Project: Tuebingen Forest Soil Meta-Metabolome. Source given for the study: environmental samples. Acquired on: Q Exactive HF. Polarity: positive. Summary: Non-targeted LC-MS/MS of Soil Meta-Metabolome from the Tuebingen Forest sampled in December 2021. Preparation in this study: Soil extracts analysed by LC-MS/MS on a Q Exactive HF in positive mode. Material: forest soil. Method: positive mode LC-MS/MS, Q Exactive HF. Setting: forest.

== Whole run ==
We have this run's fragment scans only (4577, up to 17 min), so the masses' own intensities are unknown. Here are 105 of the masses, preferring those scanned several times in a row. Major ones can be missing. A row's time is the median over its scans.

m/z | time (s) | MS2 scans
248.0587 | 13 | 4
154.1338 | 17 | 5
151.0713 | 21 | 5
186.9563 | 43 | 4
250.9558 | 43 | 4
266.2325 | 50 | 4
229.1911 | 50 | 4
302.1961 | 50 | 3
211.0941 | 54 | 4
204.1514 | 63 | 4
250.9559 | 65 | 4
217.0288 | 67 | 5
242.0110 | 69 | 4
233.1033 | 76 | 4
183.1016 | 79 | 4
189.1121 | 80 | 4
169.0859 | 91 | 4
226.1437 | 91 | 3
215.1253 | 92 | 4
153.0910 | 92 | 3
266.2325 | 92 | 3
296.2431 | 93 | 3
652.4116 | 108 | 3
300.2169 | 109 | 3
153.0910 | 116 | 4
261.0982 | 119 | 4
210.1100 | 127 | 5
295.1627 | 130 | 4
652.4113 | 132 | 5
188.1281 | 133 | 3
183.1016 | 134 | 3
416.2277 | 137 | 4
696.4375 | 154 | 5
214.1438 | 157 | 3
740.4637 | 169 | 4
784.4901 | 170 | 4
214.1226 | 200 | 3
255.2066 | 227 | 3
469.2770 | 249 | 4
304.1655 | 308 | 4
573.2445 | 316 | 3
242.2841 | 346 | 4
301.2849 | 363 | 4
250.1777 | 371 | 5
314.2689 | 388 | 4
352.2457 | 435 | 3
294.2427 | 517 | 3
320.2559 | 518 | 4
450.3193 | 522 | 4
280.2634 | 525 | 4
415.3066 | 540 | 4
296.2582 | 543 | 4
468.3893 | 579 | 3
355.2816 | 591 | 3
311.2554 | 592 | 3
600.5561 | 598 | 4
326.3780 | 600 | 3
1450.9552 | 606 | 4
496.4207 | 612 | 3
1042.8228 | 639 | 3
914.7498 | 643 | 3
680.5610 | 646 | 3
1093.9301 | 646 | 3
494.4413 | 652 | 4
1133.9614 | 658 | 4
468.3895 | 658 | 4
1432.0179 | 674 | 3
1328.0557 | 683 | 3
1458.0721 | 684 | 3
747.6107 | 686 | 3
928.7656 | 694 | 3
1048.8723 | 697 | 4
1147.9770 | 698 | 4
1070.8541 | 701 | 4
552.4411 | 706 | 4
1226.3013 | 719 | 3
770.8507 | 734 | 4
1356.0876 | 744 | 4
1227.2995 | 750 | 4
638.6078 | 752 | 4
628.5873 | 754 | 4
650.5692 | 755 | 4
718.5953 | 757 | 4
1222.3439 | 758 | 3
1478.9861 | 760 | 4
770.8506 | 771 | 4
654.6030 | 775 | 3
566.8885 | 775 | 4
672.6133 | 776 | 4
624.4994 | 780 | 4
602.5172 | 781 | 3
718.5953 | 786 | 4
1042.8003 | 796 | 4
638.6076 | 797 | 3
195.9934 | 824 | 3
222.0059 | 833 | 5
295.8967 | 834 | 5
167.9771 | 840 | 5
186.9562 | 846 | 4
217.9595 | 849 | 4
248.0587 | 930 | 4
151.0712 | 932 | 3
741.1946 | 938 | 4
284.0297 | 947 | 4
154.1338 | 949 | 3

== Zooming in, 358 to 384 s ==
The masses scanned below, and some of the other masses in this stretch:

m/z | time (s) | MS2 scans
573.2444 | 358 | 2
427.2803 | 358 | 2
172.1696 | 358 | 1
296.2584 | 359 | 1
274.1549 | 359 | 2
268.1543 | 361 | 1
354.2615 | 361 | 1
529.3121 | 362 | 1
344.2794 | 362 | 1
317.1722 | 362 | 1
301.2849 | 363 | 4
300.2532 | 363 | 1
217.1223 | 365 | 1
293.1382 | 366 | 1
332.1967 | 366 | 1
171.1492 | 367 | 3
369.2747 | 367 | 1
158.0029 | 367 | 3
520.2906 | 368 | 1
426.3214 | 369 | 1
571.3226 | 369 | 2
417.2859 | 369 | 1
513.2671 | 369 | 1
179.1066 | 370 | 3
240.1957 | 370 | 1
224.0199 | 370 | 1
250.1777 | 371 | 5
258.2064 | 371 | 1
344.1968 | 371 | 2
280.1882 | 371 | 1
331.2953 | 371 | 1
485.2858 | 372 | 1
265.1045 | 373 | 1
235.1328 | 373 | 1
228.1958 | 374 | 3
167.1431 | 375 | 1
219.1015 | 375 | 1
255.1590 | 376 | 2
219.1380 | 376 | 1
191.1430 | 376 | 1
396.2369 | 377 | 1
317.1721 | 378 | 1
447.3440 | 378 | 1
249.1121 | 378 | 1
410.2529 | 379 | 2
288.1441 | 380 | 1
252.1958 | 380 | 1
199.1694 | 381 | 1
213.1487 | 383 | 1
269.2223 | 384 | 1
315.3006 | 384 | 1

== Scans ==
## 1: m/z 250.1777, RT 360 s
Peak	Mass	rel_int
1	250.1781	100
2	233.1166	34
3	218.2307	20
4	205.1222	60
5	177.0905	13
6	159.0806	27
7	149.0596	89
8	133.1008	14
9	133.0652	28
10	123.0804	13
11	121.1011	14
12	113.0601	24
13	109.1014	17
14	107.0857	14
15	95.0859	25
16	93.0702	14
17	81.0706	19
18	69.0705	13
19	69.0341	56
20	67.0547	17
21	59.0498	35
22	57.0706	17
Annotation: Ion formula C13H25NNaO2+; adduct and structure open. Class: Fatty Acyls. This ion alone may not settle the call.
Assigned peaks:
  57.0706: C4H9+
  59.0498: C3H7O+
  67.0547: C5H7+
  69.0341: C4H5O+
  69.0705: C5H9+
  81.0706: C6H9+
  93.0702: C7H9+
  95.0859: C7H11+
  107.0857: C8H11+
  109.1014: C8H13+
  113.0601: C6H9O2+
  121.1011: C9H13+
  123.0804: C8H11O+
  133.1008: C10H13+
  250.1781: precursor

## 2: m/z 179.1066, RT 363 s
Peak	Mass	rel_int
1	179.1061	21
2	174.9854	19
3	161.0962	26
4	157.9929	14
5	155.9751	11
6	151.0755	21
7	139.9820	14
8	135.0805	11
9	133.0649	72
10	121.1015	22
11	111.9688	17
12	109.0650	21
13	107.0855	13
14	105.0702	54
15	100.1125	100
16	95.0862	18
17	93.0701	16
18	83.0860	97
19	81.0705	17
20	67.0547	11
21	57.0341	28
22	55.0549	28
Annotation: Ion C11H15O2+, likely [M+H]+ of C11H14O2; structure open.
Assigned peaks:
  55.0549: C4H7+
  57.0341: C3H5O+
  67.0547: C5H7+
  81.0705: C6H9+ (loss of C5H6O2)
  83.0860: C6H11+ (loss of C5H4O2)
  93.0701: C7H9+ (loss of C4H6O2)
  95.0862: C7H11+ (loss of C4H4O2)
  105.0702: C8H9+ (loss of C3H6O2)
  107.0855: C8H11+ (loss of C3H4O2)
  109.0650: C7H9O+ (loss of C4H6O)
  121.1015: C9H13+ (loss of C2H2O2)
  133.0649: C9H9O+ (loss of C2H6O)
  135.0805: C9H11O+ (loss of C2H4O)
  151.0755: C9H11O2+ (loss of C2H4)
  161.0962: C11H13O+ (loss of H2O)
  179.1061: precursor

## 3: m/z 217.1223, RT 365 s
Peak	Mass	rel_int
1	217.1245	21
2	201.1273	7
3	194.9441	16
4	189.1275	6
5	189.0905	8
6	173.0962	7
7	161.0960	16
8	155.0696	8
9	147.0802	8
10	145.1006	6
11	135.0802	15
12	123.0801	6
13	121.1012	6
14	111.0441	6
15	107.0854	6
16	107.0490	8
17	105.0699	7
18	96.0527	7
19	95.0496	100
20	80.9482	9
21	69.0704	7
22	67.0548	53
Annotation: Ion C14H17O2+, likely [M+H]+ of C14H16O2; structure open.
Assigned peaks:
  67.0548: C5H7+
  69.0704: C5H9+
  95.0496: C6H7O+
  105.0699: C8H9+
  107.0490: C7H7O+
  107.0854: C8H11+
  111.0441: C6H7O2+
  121.1012: C9H13+ (loss of C5H4O2)
  123.0801: C8H11O+ (loss of C6H6O)
  135.0802: C9H11O+ (loss of C5H6O)
  147.0802: C10H11O+ (loss of C4H6O)
  161.0960: C11H13O+ (loss of C3H4O)
  173.0962: C12H13O+ (loss of C2H4O)
  189.1275: C13H17O+ (loss of CO)
  217.1245: precursor

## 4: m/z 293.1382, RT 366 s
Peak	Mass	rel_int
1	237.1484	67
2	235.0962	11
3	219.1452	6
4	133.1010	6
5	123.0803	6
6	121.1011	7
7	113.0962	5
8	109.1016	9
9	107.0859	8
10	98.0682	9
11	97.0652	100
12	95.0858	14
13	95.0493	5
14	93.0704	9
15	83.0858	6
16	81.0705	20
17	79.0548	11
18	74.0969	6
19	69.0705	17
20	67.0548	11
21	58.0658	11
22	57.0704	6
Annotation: Best ion formula, uncertain: C16H21O5+.
Assigned peaks:
  57.0704: C4H9+
  67.0548: C5H7+
  69.0705: C5H9+
  79.0548: C6H7+
  81.0705: C6H9+
  83.0858: C6H11+
  93.0704: C7H9+
  95.0493: C6H7O+
  95.0858: C7H11+
  97.0652: C6H9O+
  107.0859: C8H11+
  109.1016: C8H13+
  113.0962: C7H13O+
  121.1011: C9H13+
  123.0803: C8H11O+
  133.1010: C10H13+
  237.1484: C14H21O3+ (loss of C2O2)

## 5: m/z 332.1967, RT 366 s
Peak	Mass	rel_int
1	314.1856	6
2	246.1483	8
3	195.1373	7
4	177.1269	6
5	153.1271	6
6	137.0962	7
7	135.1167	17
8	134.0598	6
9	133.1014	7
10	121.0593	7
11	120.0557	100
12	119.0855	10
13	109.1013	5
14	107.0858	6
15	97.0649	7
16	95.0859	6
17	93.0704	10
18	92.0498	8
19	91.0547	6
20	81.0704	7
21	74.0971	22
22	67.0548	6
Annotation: Best ion formula, uncertain: C18H26N3O3+.
Assigned peaks:
  67.0548: C5H7+
  74.0971: C4H12N+
  81.0704: C6H9+
  91.0547: C7H7+
  92.0498: C6H6N+
  93.0704: C7H9+
  95.0859: C7H11+
  97.0649: C6H9O+
  107.0858: C8H11+
  109.1013: C8H13+
  119.0855: C9H11+
  120.0557: C6H6N3+
  133.1014: C10H13+
  134.0598: C8H8NO+
  135.1167: C10H15+
  137.0962: C9H13O+
  153.1271: C10H17O+

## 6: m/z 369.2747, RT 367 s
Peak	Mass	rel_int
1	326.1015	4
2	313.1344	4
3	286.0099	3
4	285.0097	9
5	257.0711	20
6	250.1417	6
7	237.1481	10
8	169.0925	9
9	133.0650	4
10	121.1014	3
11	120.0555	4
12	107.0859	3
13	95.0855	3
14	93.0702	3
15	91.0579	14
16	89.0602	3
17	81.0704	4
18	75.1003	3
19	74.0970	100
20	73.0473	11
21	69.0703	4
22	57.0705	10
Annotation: Best ion formula, uncertain: C20H37N2O4+.
Assigned peaks:
  57.0705: C4H9+
  74.0970: C4H12N+
  81.0704: C6H9+
  133.0650: C9H9O+

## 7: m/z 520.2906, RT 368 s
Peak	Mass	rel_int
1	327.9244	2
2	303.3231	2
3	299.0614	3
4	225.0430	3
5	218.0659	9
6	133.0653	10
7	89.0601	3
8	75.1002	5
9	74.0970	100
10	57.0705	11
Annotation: Fragments with one fitting formula: 74.0970 C4H12N+, 57.0705 C4H9+. Formula: undetermined. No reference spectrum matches.

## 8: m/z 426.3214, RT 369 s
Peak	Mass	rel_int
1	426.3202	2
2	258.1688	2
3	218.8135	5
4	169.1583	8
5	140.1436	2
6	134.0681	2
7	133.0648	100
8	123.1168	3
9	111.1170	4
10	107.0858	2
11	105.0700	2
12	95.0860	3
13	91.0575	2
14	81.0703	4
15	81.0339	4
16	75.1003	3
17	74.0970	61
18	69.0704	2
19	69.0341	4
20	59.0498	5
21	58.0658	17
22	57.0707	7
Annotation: Ion formula C24H44NO5+; adduct and structure open. This scan alone may not settle the call.
Assigned peaks:
  57.0707: C4H9+
  59.0498: C3H7O+
  133.0648: C9H9O+
  169.1583: C11H21O+
  426.3202: precursor

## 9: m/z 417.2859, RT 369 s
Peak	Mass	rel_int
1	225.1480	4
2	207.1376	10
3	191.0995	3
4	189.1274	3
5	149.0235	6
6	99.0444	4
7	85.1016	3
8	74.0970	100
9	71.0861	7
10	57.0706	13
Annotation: Fragments with one fitting formula: 149.0235 C8H5O3+, 74.0970 C4H12N+, 71.0861 C5H11+. Ranked ion formulas (unconfirmed): C23H37N4O3+, score 0.43. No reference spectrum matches.

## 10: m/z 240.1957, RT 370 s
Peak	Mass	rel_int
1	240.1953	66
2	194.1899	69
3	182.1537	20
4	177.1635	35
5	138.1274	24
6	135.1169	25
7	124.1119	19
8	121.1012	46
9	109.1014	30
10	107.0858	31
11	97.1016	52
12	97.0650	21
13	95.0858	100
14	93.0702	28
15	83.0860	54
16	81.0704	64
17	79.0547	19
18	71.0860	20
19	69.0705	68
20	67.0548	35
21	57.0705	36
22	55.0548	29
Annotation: Ion formula C14H26NO2+; adduct and structure open.
Assigned peaks:
  55.0548: C4H7+
  57.0705: C4H9+
  67.0548: C5H7+
  69.0705: C5H9+
  71.0860: C5H11+
  79.0547: C6H7+
  81.0704: C6H9+
  83.0860: C6H11+
  93.0702: C7H9+
  95.0858: C7H11+
  97.0650: C6H9O+
  97.1016: C7H13+
  107.0858: C8H11+
  109.1014: C8H13+
  121.1012: C9H13+
  124.1119: C8H14N+
  135.1169: C10H15+
  138.1274: C9H16N+
  177.1635: C13H21+ (loss of CH5NO2)
  182.1537: C11H20NO+ (loss of C3H6O)
  240.1953: precursor

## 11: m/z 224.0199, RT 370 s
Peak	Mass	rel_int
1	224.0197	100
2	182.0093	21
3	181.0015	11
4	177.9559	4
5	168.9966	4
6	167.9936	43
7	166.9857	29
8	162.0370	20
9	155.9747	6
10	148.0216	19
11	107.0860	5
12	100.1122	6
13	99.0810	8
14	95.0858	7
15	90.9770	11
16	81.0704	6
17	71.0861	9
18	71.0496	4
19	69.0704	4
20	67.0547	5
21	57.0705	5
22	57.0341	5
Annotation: Best ion formula, uncertain: C10H10NOS2+.
Assigned peaks:
  57.0341: C3H5O+
  67.0547: C5H7+
  71.0496: C4H7O+
  148.0216: C8H6NS+ (loss of C2H4OS)
  162.0370: C9H8NS+ (loss of CH2OS)
  166.9857: C7H5NS2+•
  167.9936: C7H6NS2+ (loss of C3H4O)
  181.0015: C8H7NS2+•
  182.0093: C8H8NS2+ (loss of C2H2O)
  224.0197: precursor
Candidates for C10H9NOS2 [M+H]+, with the chance of each:
  1-(1,3-benzothiazol-2-ylsulfanyl)propan-2-one, CC(=O)CSc1nc2ccccc2s1 (0.49)
  other (0.51)

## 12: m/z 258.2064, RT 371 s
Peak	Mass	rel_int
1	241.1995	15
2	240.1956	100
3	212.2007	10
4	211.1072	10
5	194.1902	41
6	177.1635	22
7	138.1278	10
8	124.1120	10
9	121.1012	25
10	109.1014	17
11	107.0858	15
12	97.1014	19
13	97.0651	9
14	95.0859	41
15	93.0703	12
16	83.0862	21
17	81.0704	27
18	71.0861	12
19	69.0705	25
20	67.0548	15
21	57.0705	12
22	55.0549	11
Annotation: Ion C14H28NO3+, likely [M+H]+ of C14H27NO3; structure open. Class: Fatty Acyls.
Assigned peaks:
  55.0549: C4H7+
  57.0705: C4H9+
  67.0548: C5H7+
  69.0705: C5H9+
  71.0861: C5H11+
  81.0704: C6H9+
  83.0862: C6H11+
  93.0703: C7H9+
  95.0859: C7H11+
  97.0651: C6H9O+
  97.1014: C7H13+
  107.0858: C8H11+
  109.1014: C8H13+
  121.1012: C9H13+
  124.1120: C8H14N+
  138.1278: C9H16N+
  177.1635: C13H21+
  194.1902: C13H24N+ (loss of CH2O2 + H2O)
  212.2007: C13H26NO+ (loss of CH2O2)
  240.1956: C14H26NO2+ (loss of H2O)
Candidates for C14H27NO3 [M+H]+, with the chance of each:
  14-amino-14-oxotetradecanoic acid, NC(=O)CCCCCCCCCCCCC(=O)O (in silico) (0.12)
  14-amino-7-oxotetradecanoic acid, NCCCCCCCC(=O)CCCCCC(=O)O (0.06)
  other (0.82)

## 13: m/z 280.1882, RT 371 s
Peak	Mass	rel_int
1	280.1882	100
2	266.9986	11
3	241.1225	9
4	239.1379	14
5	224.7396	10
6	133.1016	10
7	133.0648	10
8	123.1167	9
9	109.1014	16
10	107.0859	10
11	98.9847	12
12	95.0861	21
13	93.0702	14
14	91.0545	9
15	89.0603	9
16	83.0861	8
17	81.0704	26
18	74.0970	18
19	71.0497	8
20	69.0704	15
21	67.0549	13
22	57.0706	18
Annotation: Appears at about the same time as scan 12, and the two masses fit one molecule, C14H27NO3, as [M+H]+ there and [M+Na]+ here. So this ion is probably C14H27NNaO3+.
Assigned peaks:
  57.0706: C4H9+
  67.0549: C5H7+
  69.0704: C5H9+
  71.0497: C4H7O+
  74.0970: C4H12N+
  81.0704: C6H9+
  83.0861: C6H11+
  91.0545: C7H7+
  93.0702: C7H9+
  95.0861: C7H11+
  107.0859: C8H11+
  109.1014: C8H13+
  123.1167: C9H15+
  133.0648: C9H9O+
  133.1016: C10H13+
  280.1882: precursor

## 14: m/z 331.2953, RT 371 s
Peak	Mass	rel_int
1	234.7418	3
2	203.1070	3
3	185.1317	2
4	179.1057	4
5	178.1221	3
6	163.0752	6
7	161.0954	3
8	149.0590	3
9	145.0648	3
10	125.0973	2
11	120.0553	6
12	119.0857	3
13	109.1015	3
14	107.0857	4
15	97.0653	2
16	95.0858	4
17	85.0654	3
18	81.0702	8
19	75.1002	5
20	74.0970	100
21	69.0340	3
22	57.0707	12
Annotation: Fragments with one fitting formula: 81.0702 C6H9+, 74.0970 C4H12N+. Ranked ion formulas (unconfirmed): C18H39N2O3+, score 0.42. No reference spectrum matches.

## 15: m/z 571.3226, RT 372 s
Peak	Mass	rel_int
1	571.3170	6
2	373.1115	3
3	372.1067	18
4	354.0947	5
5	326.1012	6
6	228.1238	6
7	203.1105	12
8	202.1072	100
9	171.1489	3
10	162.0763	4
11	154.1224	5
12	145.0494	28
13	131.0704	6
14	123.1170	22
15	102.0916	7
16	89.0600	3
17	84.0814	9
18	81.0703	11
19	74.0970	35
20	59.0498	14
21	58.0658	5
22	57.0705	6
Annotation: Fragments with one fitting formula: 131.0704 C6H11O3+, 123.1170 C9H15+, 102.0916 C5H12NO+, 84.0814 C5H10N+, 81.0703 C6H9+, 74.0970 C4H12N+, 59.0498 C3H7O+, 57.0705 C4H9+. Formula: undetermined. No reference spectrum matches.

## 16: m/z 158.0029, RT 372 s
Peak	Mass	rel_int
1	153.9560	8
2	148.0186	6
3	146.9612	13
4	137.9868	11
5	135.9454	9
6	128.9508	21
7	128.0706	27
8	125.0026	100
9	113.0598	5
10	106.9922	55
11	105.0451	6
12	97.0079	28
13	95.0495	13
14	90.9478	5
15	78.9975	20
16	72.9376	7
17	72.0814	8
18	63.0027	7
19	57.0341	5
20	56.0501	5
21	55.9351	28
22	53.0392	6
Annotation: Formula: undetermined. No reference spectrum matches.

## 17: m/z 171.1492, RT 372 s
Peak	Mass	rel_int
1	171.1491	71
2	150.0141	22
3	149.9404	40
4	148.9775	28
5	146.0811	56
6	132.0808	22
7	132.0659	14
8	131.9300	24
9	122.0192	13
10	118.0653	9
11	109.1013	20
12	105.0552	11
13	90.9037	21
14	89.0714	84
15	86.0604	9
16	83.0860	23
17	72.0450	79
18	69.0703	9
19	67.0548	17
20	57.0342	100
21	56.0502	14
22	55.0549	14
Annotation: Ion C9H19N2O+, likely [M+H]+ of C9H18N2O; structure open.
Assigned peaks:
  55.0549: C4H7+
  56.0502: C3H6N+
  57.0342: C3H5O+
  67.0548: C5H7+
  69.0703: C5H9+
  72.0450: C3H6NO+ (loss of C6H13N)
  83.0860: C6H11+ (loss of C3H8N2O)
  86.0604: C4H8NO+ (loss of C5H11N)
  89.0714: C3H9N2O+ (loss of C6H10)
  109.1013: C8H13+ (loss of CH6N2O)
  171.1491: precursor

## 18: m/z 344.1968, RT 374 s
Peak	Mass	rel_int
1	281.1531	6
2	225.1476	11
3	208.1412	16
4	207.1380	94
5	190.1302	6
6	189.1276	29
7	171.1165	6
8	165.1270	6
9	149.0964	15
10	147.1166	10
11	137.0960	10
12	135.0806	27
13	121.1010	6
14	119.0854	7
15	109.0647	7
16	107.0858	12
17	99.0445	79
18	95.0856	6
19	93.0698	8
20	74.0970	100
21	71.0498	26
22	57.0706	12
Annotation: Best ion formula, uncertain: C19H26N3O3+.
Assigned peaks:
  57.0706: C4H9+
  71.0498: C4H7O+
  74.0970: C4H12N+
  93.0698: C7H9+
  95.0856: C7H11+
  99.0445: C5H7O2+
  107.0858: C8H11+
  109.0647: C7H9O+
  119.0854: C9H11+
  121.1010: C9H13+
  135.0806: C9H11O+
  137.0960: C9H13O+
  147.1166: C11H15+
  149.0964: C10H13O+
  171.1165: C13H15+
  189.1276: C13H17O+
  207.1380: C13H19O2+
  225.1476: C11H19N3O2+•

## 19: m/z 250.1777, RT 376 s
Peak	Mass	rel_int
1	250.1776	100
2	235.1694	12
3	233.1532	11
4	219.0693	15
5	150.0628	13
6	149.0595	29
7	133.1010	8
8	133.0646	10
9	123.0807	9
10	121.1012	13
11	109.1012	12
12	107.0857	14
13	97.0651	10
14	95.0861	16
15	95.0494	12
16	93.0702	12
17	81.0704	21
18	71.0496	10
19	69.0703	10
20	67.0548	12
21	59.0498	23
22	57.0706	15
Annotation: Ion formula C13H25NNaO2+; adduct and structure open. Class: Fatty Acyls. This ion alone may not settle the call.
Assigned peaks:
  57.0706: C4H9+
  59.0498: C3H7O+
  67.0548: C5H7+
  69.0703: C5H9+
  71.0496: C4H7O+
  81.0704: C6H9+
  93.0702: C7H9+
  95.0494: C6H7O+
  95.0861: C7H11+
  97.0651: C6H9O+
  107.0857: C8H11+
  109.1012: C8H13+
  121.1012: C9H13+
  123.0807: C8H11O+
  133.1010: C10H13+
  250.1776: precursor

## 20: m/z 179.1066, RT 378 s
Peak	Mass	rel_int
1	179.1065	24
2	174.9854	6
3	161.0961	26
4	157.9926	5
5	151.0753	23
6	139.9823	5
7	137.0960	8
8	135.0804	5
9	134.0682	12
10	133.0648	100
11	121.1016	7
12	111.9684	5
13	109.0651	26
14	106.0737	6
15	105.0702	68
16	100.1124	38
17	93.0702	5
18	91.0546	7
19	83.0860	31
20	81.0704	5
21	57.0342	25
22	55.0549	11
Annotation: Ion C11H15O2+, likely [M+H]+ of C11H14O2; structure open.
Assigned peaks:
  55.0549: C4H7+
  57.0342: C3H5O+
  81.0704: C6H9+ (loss of C5H6O2)
  83.0860: C6H11+ (loss of C5H4O2)
  91.0546: C7H7+ (loss of C4H8O2)
  93.0702: C7H9+ (loss of C4H6O2)
  105.0702: C8H9+ (loss of C3H6O2)
  109.0651: C7H9O+ (loss of C4H6O)
  121.1016: C9H13+ (loss of C2H2O2)
  133.0648: C9H9O+ (loss of C2H6O)
  135.0804: C9H11O+ (loss of C2H4O)
  137.0960: C9H13O+ (loss of C2H2O)
  151.0753: C9H11O2+ (loss of C2H4)
  161.0961: C11H13O+ (loss of H2O)
  179.1065: precursor

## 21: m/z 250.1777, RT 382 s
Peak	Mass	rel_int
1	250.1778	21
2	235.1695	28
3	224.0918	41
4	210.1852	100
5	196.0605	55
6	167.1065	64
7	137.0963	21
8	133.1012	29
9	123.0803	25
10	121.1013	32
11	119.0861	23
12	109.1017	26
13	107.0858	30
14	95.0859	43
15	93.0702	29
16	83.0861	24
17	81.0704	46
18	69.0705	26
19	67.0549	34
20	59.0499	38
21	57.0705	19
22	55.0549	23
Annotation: Tentatively 13-aminotridec-8-enoic acid, NCCCCC=CCCCCCCC(=O)O or a related isomer (C13H25NO2, [M+Na]+). Class: Fatty Acyls. This ion alone may not settle the call.
Assigned peaks:
  55.0549: C4H7+
  57.0705: C4H9+
  59.0499: C3H7O+
  67.0549: C5H7+
  69.0705: C5H9+
  81.0704: C6H9+
  83.0861: C6H11+
  93.0702: C7H9+
  95.0859: C7H11+
  107.0858: C8H11+
  109.1017: C8H13+
  119.0861: C9H11+
  121.1013: C9H13+
  123.0803: C8H11O+
  133.1012: C10H13+
  137.0963: C9H13O+
  167.1065: C10H15O2+
  210.1852: C13H24NO+ (loss of HNaO)
  250.1778: precursor

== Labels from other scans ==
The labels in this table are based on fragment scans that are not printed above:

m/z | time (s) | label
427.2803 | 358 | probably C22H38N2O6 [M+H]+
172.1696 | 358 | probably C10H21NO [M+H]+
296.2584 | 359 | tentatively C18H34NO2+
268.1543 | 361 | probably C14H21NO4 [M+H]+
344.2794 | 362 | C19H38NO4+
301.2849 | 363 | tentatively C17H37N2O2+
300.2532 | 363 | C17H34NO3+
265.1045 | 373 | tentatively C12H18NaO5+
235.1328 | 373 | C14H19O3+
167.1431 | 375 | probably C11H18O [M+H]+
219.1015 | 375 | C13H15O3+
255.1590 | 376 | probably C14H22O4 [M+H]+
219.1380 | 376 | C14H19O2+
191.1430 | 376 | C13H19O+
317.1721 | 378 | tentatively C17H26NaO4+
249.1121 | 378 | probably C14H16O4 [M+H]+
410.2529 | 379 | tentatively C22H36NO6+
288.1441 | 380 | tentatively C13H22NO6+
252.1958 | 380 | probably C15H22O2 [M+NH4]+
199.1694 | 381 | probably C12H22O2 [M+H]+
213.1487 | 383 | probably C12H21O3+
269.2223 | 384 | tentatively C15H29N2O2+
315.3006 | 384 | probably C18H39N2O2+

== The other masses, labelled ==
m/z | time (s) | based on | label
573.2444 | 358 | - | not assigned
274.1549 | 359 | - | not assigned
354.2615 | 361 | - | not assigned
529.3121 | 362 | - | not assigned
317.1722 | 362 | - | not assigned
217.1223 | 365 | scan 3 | probably C14H16O2 [M+H]+
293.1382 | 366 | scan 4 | tentatively C16H21O5+
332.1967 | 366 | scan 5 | tentatively C18H26N3O3+
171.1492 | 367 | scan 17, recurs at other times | probably C9H18N2O [M+H]+ (perhaps background, or a peak's tail)
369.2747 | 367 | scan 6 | tentatively C20H37N2O4+
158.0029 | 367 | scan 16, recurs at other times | not assigned (perhaps background, or a peak's tail)
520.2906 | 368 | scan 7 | not assigned
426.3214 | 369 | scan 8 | probably C24H44NO5+
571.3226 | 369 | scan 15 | not assigned
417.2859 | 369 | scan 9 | not assigned
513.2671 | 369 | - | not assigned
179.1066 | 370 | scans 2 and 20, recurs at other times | probably C11H14O2 [M+H]+ (perhaps background, or a peak's tail)
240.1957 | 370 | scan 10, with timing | probably [M+H-H2O]+ of the molecule that gives 258.2064 (C14H27NO3)
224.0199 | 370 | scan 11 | tentatively C10H10NOS2+
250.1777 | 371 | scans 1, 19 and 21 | tentatively 13-aminotridec-8-enoic acid or an isomer, C13H25NO2 [M+Na]+
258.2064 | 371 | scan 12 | probably C14H27NO3 [M+H]+
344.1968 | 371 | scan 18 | tentatively C19H26N3O3+
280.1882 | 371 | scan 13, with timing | probably [M+Na]+ of the molecule that gives 258.2064 (C14H27NO3)
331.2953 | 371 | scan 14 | not assigned
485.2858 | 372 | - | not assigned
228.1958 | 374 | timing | probably [M+H]+ of the molecule that gives 250.1777 (tentatively 13-aminotridec-8-enoic acid or an isomer)
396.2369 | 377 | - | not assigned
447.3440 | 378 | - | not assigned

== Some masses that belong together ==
- At 371 s, 2 masses probably come from one molecule, tentatively 13-aminotridec-8-enoic acid or an isomer (C13H25NO2): 250.1777 [M+Na]+ and 228.1958 [M+H]+.
- At 371 s, 3 masses probably come from one molecule, C14H27NO3: 258.2064 [M+H]+, 280.1882 [M+Na]+ and 240.1957 [M+H-H2O]+.